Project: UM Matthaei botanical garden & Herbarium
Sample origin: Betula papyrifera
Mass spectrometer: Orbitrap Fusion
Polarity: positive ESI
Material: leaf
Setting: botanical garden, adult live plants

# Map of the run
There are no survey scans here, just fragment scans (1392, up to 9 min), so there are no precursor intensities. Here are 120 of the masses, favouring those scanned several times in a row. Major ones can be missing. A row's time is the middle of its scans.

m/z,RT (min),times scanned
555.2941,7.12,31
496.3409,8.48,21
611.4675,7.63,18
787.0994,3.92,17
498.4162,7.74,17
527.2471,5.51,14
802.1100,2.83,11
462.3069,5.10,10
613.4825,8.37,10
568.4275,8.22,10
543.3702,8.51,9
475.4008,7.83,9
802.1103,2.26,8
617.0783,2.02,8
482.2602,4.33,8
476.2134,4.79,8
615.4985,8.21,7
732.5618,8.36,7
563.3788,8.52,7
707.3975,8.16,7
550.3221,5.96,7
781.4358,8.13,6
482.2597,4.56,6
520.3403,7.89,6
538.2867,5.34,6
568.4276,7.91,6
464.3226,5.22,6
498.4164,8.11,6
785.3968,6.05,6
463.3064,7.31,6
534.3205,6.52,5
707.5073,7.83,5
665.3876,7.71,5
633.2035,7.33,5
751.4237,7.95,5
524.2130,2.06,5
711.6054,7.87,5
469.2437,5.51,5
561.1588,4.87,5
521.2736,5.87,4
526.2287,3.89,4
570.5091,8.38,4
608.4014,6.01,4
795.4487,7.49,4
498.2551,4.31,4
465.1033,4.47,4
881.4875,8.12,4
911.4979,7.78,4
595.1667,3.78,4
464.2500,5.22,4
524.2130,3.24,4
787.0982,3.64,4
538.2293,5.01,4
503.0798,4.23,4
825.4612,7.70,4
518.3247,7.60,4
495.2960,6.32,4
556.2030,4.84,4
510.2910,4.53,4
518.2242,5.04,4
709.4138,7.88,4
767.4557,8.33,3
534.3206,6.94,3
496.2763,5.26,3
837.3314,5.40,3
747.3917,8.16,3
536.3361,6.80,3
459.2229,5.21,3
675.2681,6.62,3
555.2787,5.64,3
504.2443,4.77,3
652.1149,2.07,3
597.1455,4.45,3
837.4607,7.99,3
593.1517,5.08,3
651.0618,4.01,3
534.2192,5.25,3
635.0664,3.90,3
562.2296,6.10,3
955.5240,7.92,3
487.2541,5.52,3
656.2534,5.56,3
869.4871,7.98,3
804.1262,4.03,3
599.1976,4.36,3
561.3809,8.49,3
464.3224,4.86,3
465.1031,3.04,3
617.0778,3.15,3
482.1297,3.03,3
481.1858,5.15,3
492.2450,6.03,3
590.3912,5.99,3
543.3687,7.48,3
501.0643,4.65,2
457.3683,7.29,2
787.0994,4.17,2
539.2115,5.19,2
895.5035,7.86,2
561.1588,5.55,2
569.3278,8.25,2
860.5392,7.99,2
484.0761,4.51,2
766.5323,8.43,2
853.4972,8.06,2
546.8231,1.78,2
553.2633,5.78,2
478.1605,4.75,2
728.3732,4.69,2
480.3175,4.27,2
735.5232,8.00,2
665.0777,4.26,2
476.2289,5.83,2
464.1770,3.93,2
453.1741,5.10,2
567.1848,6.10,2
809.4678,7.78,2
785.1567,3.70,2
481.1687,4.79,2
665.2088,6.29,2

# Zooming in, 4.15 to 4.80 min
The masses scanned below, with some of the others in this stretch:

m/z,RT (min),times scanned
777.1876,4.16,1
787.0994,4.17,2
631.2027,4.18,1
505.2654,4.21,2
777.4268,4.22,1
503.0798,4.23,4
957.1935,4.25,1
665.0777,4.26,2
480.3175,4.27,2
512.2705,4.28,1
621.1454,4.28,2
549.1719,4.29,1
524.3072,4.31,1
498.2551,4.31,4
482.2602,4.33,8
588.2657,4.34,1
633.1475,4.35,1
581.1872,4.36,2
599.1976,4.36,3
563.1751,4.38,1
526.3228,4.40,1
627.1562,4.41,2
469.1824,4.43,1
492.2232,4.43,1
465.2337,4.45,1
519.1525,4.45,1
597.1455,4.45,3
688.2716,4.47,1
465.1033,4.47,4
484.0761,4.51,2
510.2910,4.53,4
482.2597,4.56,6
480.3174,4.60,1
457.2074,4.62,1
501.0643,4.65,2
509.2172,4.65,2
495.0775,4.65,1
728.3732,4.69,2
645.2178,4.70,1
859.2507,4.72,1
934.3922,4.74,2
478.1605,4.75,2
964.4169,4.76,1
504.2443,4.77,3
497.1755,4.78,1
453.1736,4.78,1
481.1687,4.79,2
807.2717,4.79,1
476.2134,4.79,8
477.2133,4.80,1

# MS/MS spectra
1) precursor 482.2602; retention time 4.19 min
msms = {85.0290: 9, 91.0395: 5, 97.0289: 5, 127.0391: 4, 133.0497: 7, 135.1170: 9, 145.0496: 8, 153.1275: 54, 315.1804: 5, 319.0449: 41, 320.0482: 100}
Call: Likely formula C21H36O11 ([M+NH4]+, ion C21H40NO11+). Much of the strong signal is not assigned to this ion.

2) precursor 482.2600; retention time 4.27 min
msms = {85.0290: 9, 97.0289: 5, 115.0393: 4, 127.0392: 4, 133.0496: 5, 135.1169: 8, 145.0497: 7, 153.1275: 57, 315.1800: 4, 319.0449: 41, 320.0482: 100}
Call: Likely formula C21H36O11 ([M+NH4]+, ion C21H40NO11+). Much of the strong signal is not assigned to this ion.

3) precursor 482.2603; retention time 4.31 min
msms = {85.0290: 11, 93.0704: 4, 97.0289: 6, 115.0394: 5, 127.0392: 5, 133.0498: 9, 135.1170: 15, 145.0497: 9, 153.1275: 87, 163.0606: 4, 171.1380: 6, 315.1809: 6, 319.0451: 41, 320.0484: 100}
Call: Likely formula C21H36O11 ([M+NH4]+, ion C21H40NO11+). Much of the strong signal is not assigned to this ion.

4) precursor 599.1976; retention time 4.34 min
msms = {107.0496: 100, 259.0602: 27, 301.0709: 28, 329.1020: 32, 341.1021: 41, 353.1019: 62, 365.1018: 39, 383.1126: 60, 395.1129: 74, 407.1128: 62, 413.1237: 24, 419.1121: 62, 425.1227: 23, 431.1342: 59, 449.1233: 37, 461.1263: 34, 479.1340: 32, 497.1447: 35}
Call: Likely Phloretin + C-Hex, C-Hex, O=C(CCc1ccc(O)cc1)c1c(O)c(C2OC(CO)C(O)C(O)C2O)c(O)c(C2OC(CO)C(O)C(O)C2O)c1O (C27H34O15, [M+H]+).

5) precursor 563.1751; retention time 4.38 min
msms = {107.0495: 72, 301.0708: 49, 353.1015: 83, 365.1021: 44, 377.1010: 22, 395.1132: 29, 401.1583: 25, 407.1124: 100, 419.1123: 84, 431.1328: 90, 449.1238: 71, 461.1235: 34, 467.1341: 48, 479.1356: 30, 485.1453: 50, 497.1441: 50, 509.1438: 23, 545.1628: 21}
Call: Comes out with scan 4, and the two masses fit one molecule, C27H34O15, as [M+H]+ there and [M+H-2H2O]+ here. The ion is then C27H31O13+.

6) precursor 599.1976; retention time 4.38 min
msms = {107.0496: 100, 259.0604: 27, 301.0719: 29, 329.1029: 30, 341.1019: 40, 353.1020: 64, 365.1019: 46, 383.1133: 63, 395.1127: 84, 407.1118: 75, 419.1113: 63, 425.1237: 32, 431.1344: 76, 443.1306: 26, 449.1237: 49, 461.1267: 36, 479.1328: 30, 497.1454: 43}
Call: Tentatively Phloretin + C-Hex, C-Hex, O=C(CCc1ccc(O)cc1)c1c(O)c(C2OC(CO)C(O)C(O)C2O)c(O)c(C2OC(CO)C(O)C(O)C2O)c1O (C27H34O15, [M+H]+).

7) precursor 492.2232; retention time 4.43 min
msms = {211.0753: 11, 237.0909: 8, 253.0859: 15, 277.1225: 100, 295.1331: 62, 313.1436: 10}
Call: Likely formula C25H30O9 ([M+NH4]+, ion C25H34NO9+). Much of the strong signal is not assigned to this ion.

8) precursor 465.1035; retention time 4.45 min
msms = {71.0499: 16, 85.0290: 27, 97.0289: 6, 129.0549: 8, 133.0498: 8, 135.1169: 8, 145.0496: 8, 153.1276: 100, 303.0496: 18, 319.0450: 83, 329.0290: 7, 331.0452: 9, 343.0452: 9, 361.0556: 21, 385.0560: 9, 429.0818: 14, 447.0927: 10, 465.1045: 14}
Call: The ion is C21H21O12+. May be an in-source fragment.
Peak assignments:
465.1045 C21H21O12+ precursor
447.0927 C21H19O11+
429.0818 C21H17O10+
385.0560 C19H13O9+
361.0556 C17H13O9+
343.0452 C17H11O8+
331.0452 C16H11O8+
319.0450 C15H11O8+
145.0496 C6H9O4+
135.1169 C10H15+
133.0498 C5H9O4+
129.0549 C6H9O3+
97.0289 C5H5O2+
85.0290 C4H5O2+
71.0499 C4H7O+

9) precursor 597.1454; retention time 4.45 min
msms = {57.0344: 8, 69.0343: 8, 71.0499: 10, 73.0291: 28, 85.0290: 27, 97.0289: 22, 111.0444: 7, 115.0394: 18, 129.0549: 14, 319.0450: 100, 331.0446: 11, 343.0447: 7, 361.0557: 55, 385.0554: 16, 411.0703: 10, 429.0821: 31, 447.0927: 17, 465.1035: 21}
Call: The ion is C26H29O16+. Likely class: Flavonoids.
Peak assignments:
465.1035 C21H21O12+
447.0927 C21H19O11+
429.0821 C21H17O10+
361.0557 C17H13O9+
319.0450 C15H11O8+
129.0549 C6H9O3+
115.0394 C5H7O3+
111.0444 C6H7O2+
97.0289 C5H5O2+
85.0290 C4H5O2+
73.0291 C3H5O2+
71.0499 C4H7O+
69.0343 C4H5O+
57.0344 C3H5O+

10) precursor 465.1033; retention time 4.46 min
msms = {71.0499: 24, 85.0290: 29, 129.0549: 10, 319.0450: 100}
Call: The ion is C21H21O12+. Likely class: Flavonoids. May be an in-source fragment.
Peak assignments:
319.0450 C15H11O8+
129.0549 C6H9O3+
85.0290 C4H5O2+
71.0499 C4H7O+

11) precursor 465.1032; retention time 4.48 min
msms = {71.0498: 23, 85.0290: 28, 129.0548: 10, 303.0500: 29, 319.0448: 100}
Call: The ion is C21H21O12+. May be an in-source fragment.

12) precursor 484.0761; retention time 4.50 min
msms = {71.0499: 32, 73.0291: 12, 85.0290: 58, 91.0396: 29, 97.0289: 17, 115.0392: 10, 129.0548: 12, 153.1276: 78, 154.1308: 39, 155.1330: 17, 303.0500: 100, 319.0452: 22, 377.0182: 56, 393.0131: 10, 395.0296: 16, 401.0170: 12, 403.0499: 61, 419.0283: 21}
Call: By mass alone: 153.1276 C10H17O+, 129.0548 C6H9O3+, 115.0392 C5H7O3+, 97.0289 C5H5O2+, 91.0396 C3H7O3+, 85.0290 C4H5O2+, 71.0499 C4H7O+. No confident formula. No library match.

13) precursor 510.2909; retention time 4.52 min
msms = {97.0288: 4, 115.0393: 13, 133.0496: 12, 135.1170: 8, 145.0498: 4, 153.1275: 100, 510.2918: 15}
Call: Best ion formula, uncertain: C23H44NO11+.
Peak assignments:
510.2918 C23H44NO11+ precursor
153.1275 C10H17O+
145.0498 C6H9O4+
135.1170 C10H15+
133.0496 C5H9O4+
115.0393 C5H7O3+
97.0288 C5H5O2+

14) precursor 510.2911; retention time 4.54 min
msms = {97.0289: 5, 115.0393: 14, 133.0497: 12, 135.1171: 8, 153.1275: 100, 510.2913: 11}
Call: Best ion formula, uncertain: C23H44NO11+.
Peak assignments:
510.2913 C23H44NO11+ precursor
153.1275 C10H17O+
135.1171 C10H15+
133.0497 C5H9O4+
115.0393 C5H7O3+
97.0289 C5H5O2+

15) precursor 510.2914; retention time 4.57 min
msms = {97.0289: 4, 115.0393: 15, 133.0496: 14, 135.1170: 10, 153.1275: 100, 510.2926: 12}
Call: Best ion formula, uncertain: C23H44NO11+.
Peak assignments:
510.2926 C23H44NO11+ precursor
153.1275 C10H17O+
135.1170 C10H15+
133.0496 C5H9O4+
115.0393 C5H7O3+
97.0289 C5H5O2+

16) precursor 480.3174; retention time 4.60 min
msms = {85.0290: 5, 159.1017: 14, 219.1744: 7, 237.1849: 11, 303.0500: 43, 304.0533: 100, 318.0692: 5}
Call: The ion is C23H46NO9+. A better scan would help confirm this. Much of the strong signal is not assigned to this ion.

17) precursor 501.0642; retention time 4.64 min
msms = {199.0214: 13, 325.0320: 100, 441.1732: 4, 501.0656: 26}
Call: Likely Quercetin-3-O-glucuronide, O=C(O)C1OC(Oc2c(-c3ccc(O)c(O)c3)oc3cc(O)cc(O)c3c2=O)C(O)C(O)C1O or a close isomer (C21H18O13, [M+Na]+). Likely class: Flavonoids.
Peak assignments:
501.0656 C21H18NaO13+ precursor
325.0320 C15H10NaO7+
199.0214 C6H8NaO6+

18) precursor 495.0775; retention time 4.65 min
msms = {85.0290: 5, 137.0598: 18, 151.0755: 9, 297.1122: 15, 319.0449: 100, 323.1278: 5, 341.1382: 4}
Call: The ion is C21H19O14+.

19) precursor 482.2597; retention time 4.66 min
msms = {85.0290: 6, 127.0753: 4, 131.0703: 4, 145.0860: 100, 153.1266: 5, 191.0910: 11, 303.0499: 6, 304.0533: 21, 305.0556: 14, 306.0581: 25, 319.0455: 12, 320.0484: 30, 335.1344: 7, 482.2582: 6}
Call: The ion is C21H40NO11+. A better scan would help confirm this.

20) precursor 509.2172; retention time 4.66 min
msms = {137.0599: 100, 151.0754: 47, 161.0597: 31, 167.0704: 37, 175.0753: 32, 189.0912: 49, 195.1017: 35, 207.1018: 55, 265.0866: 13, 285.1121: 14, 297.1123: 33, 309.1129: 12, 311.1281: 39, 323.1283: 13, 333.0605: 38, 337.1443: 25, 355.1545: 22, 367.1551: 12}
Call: Likely formula C29H32O8 ([M+H]+, ion C29H33O8+).
Peak assignments:
367.1551 C22H23O5+
355.1545 C21H23O5+
337.1443 C21H21O4+
323.1283 C20H19O4+
311.1281 C19H19O4+
309.1129 C19H17O4+
297.1123 C18H17O4+
265.0866 C17H13O3+
207.1018 C12H15O3+
195.1017 C11H15O3+
189.0912 C12H13O2+
175.0753 C11H11O2+
167.0704 C9H11O3+
161.0597 C10H9O2+
151.0754 C9H11O2+
137.0599 C8H9O2+

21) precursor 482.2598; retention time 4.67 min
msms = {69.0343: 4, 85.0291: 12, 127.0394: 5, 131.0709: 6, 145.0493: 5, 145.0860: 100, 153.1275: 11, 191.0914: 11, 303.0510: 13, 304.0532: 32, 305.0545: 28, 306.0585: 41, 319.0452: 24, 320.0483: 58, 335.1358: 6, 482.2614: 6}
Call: The ion is C21H40NO11+. A better scan would help confirm this. Much of the strong signal is not assigned to this ion.

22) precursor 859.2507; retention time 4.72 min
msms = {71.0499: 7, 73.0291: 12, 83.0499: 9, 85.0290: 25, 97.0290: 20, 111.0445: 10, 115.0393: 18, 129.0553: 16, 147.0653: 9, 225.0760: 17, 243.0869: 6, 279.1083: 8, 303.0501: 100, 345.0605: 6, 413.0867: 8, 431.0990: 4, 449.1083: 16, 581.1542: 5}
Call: Likely formula C37H46O23 ([M+H]+, ion C37H47O23+). Likely class: Flavonoids.
Peak assignments:
449.1083 C21H21O11+
431.0990 C21H19O10+
303.0501 C15H11O7+
279.1083 C11H19O8+
243.0869 C11H15O6+
225.0760 C11H13O5+
147.0653 C6H11O4+
129.0553 C6H9O3+
115.0393 C5H7O3+
111.0445 C6H7O2+
97.0290 C5H5O2+
85.0290 C4H5O2+
83.0499 C5H7O+
73.0291 C3H5O2+
71.0499 C4H7O+

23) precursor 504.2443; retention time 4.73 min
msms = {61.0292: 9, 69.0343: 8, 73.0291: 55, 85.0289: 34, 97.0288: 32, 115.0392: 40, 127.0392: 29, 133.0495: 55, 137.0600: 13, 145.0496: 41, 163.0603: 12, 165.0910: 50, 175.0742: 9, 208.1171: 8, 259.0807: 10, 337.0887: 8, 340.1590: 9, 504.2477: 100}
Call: Best ion formula, uncertain: C23H38NO11+.
Peak assignments:
504.2477 C23H38NO11+ precursor
165.0910 C10H13O2+
163.0603 C6H11O5+
145.0496 C6H9O4+
137.0600 C8H9O2+
133.0495 C5H9O4+
127.0392 C6H7O3+
115.0392 C5H7O3+
97.0288 C5H5O2+
85.0289 C4H5O2+
73.0291 C3H5O2+
69.0343 C4H5O+
61.0292 C2H5O2+

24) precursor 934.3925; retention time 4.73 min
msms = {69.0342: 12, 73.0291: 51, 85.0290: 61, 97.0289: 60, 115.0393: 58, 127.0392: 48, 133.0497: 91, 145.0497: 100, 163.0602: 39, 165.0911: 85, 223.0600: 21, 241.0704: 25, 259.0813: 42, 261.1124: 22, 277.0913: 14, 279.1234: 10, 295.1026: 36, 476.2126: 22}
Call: Best ion formula, uncertain: C42H64NO22+.
Peak assignments:
295.1026 C11H19O9+
279.1234 C15H19O5+
261.1124 C15H17O4+
259.0813 C11H15O7+
223.0600 C11H11O5+
165.0911 C10H13O2+
163.0602 C6H11O5+
145.0497 C6H9O4+
133.0497 C5H9O4+
127.0392 C6H7O3+
115.0393 C5H7O3+
97.0289 C5H5O2+
85.0290 C4H5O2+
73.0291 C3H5O2+
69.0342 C4H5O+

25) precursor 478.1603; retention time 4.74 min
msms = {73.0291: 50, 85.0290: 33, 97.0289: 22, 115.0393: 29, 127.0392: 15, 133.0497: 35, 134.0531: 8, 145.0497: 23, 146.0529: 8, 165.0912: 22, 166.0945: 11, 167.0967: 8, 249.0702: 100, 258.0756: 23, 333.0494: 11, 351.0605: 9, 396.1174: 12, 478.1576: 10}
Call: By mass alone: 145.0497 C6H9O4+, 133.0497 C5H9O4+, 127.0392 C6H7O3+, 115.0393 C5H7O3+, 97.0289 C5H5O2+, 85.0290 C4H5O2+, 73.0291 C3H5O2+. No confident formula. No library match.

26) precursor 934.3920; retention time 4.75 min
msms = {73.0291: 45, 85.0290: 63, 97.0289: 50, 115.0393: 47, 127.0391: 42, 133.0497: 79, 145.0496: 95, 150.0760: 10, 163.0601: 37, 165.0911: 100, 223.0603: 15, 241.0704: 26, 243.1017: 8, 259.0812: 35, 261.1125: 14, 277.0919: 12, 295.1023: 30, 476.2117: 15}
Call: Best ion formula, uncertain: C42H64NO22+.
Peak assignments:
277.0919 C11H17O8+
261.1125 C15H17O4+
259.0812 C11H15O7+
243.1017 C15H15O3+
223.0603 C11H11O5+
165.0911 C10H13O2+
163.0601 C6H11O5+
150.0760 C5H12NO4+
145.0496 C6H9O4+
133.0497 C5H9O4+
127.0391 C6H7O3+
115.0393 C5H7O3+
97.0289 C5H5O2+
85.0290 C4H5O2+
73.0291 C3H5O2+

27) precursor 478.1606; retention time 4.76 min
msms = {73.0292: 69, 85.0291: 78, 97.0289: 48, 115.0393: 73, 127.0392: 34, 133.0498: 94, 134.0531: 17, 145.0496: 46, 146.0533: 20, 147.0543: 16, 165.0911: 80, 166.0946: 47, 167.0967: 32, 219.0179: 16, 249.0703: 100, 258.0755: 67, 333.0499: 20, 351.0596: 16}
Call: By mass alone: 133.0498 C5H9O4+, 127.0392 C6H7O3+, 115.0393 C5H7O3+, 97.0289 C5H5O2+, 85.0291 C4H5O2+. No confident formula. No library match.

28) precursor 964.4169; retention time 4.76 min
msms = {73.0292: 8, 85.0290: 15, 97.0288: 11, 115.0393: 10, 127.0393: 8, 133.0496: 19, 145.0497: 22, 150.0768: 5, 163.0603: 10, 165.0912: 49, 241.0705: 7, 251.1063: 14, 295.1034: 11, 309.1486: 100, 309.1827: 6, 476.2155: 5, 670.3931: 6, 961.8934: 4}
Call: By mass alone: 163.0603 C6H11O5+, 145.0497 C6H9O4+, 127.0393 C6H7O3+, 115.0393 C5H7O3+, 97.0288 C5H5O2+, 85.0290 C4H5O2+. No confident formula. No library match.

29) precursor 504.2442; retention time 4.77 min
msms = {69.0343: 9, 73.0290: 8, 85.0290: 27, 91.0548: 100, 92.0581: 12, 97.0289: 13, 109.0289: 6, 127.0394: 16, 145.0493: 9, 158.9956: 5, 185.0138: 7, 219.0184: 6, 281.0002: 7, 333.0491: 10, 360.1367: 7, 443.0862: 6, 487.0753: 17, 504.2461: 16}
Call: Best ion formula, uncertain: C23H38NO11+. This ion alone may not settle the call.
Peak assignments:
504.2461 C23H38NO11+ precursor
145.0493 C6H9O4+
127.0394 C6H7O3+
109.0289 C6H5O2+
97.0289 C5H5O2+
91.0548 C7H7+
85.0290 C4H5O2+
73.0290 C3H5O2+
69.0343 C4H5O+

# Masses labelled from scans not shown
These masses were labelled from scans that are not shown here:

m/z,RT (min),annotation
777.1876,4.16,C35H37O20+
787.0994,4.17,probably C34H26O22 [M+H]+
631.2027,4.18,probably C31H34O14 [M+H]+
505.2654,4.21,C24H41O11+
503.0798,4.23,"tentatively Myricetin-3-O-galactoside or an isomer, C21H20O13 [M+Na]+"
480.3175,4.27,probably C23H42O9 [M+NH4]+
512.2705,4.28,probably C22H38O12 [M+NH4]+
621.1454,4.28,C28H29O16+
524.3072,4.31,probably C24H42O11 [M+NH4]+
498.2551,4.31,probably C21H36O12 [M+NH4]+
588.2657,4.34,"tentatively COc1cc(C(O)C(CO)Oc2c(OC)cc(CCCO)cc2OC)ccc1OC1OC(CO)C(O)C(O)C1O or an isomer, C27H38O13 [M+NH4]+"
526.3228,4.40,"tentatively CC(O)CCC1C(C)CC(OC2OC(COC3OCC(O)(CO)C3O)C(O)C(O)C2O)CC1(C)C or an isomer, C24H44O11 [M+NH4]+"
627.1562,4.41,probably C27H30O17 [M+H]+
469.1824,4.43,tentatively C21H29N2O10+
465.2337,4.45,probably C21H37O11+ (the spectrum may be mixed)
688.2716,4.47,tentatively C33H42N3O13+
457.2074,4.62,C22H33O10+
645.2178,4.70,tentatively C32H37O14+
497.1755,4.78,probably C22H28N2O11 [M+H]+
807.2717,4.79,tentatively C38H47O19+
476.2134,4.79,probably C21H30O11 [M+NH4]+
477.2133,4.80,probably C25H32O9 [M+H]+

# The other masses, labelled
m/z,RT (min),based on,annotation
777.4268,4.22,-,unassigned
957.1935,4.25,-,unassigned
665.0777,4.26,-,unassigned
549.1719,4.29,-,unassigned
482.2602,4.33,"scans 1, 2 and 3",probably C21H36O11 [M+NH4]+ (the spectrum may be mixed)
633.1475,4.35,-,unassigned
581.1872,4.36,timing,"probably [M+H-H2O]+ of the molecule that gives 599.1976 (likely Phloretin + C-Hex, C-Hex)"
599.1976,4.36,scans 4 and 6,"likely Phloretin + C-Hex, C-Hex, C27H34O15 [M+H]+"
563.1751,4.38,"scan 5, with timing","probably [M+H-2H2O]+ of the molecule that gives 599.1976 (likely Phloretin + C-Hex, C-Hex)"
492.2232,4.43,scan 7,probably C25H30O9 [M+NH4]+ (the spectrum may be mixed)
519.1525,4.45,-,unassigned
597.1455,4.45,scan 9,C26H29O16+
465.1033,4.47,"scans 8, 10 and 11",C21H21O12+
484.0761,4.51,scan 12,unassigned
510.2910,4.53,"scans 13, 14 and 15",tentatively C23H44NO11+
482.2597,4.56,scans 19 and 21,probably C21H40NO11+
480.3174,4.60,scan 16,probably C23H46NO9+ (the spectrum may be mixed)
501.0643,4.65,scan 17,"likely Quercetin-3-O-glucuronide or an isomer, C21H18O13 [M+Na]+"
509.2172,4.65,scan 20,probably C29H32O8 [M+H]+
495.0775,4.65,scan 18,probably C21H19O14+
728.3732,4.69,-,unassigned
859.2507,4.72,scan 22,probably C37H46O23 [M+H]+
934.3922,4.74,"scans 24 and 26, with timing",probably [2M+NH4]+ of the molecule that gives 476.2134 (C21H30O11)
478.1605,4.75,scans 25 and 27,unassigned
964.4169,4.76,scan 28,unassigned
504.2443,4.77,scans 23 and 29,tentatively C23H38NO11+
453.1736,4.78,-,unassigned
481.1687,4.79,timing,probably [M+Na]+ of the molecule that gives 476.2134 (C21H30O11)

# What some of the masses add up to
- At 4.36 min, 3 masses probably come from one molecule, likely Phloretin + C-Hex, C-Hex (C27H34O15): 599.1976 [M+H]+, 581.1872 [M+H-H2O]+ and 563.1751 [M+H-2H2O]+.
- At 4.79 min, 3 masses probably come from one molecule, C21H30O11: 476.2134 [M+NH4]+, 481.1687 [M+Na]+ and 934.3922 [2M+NH4]+.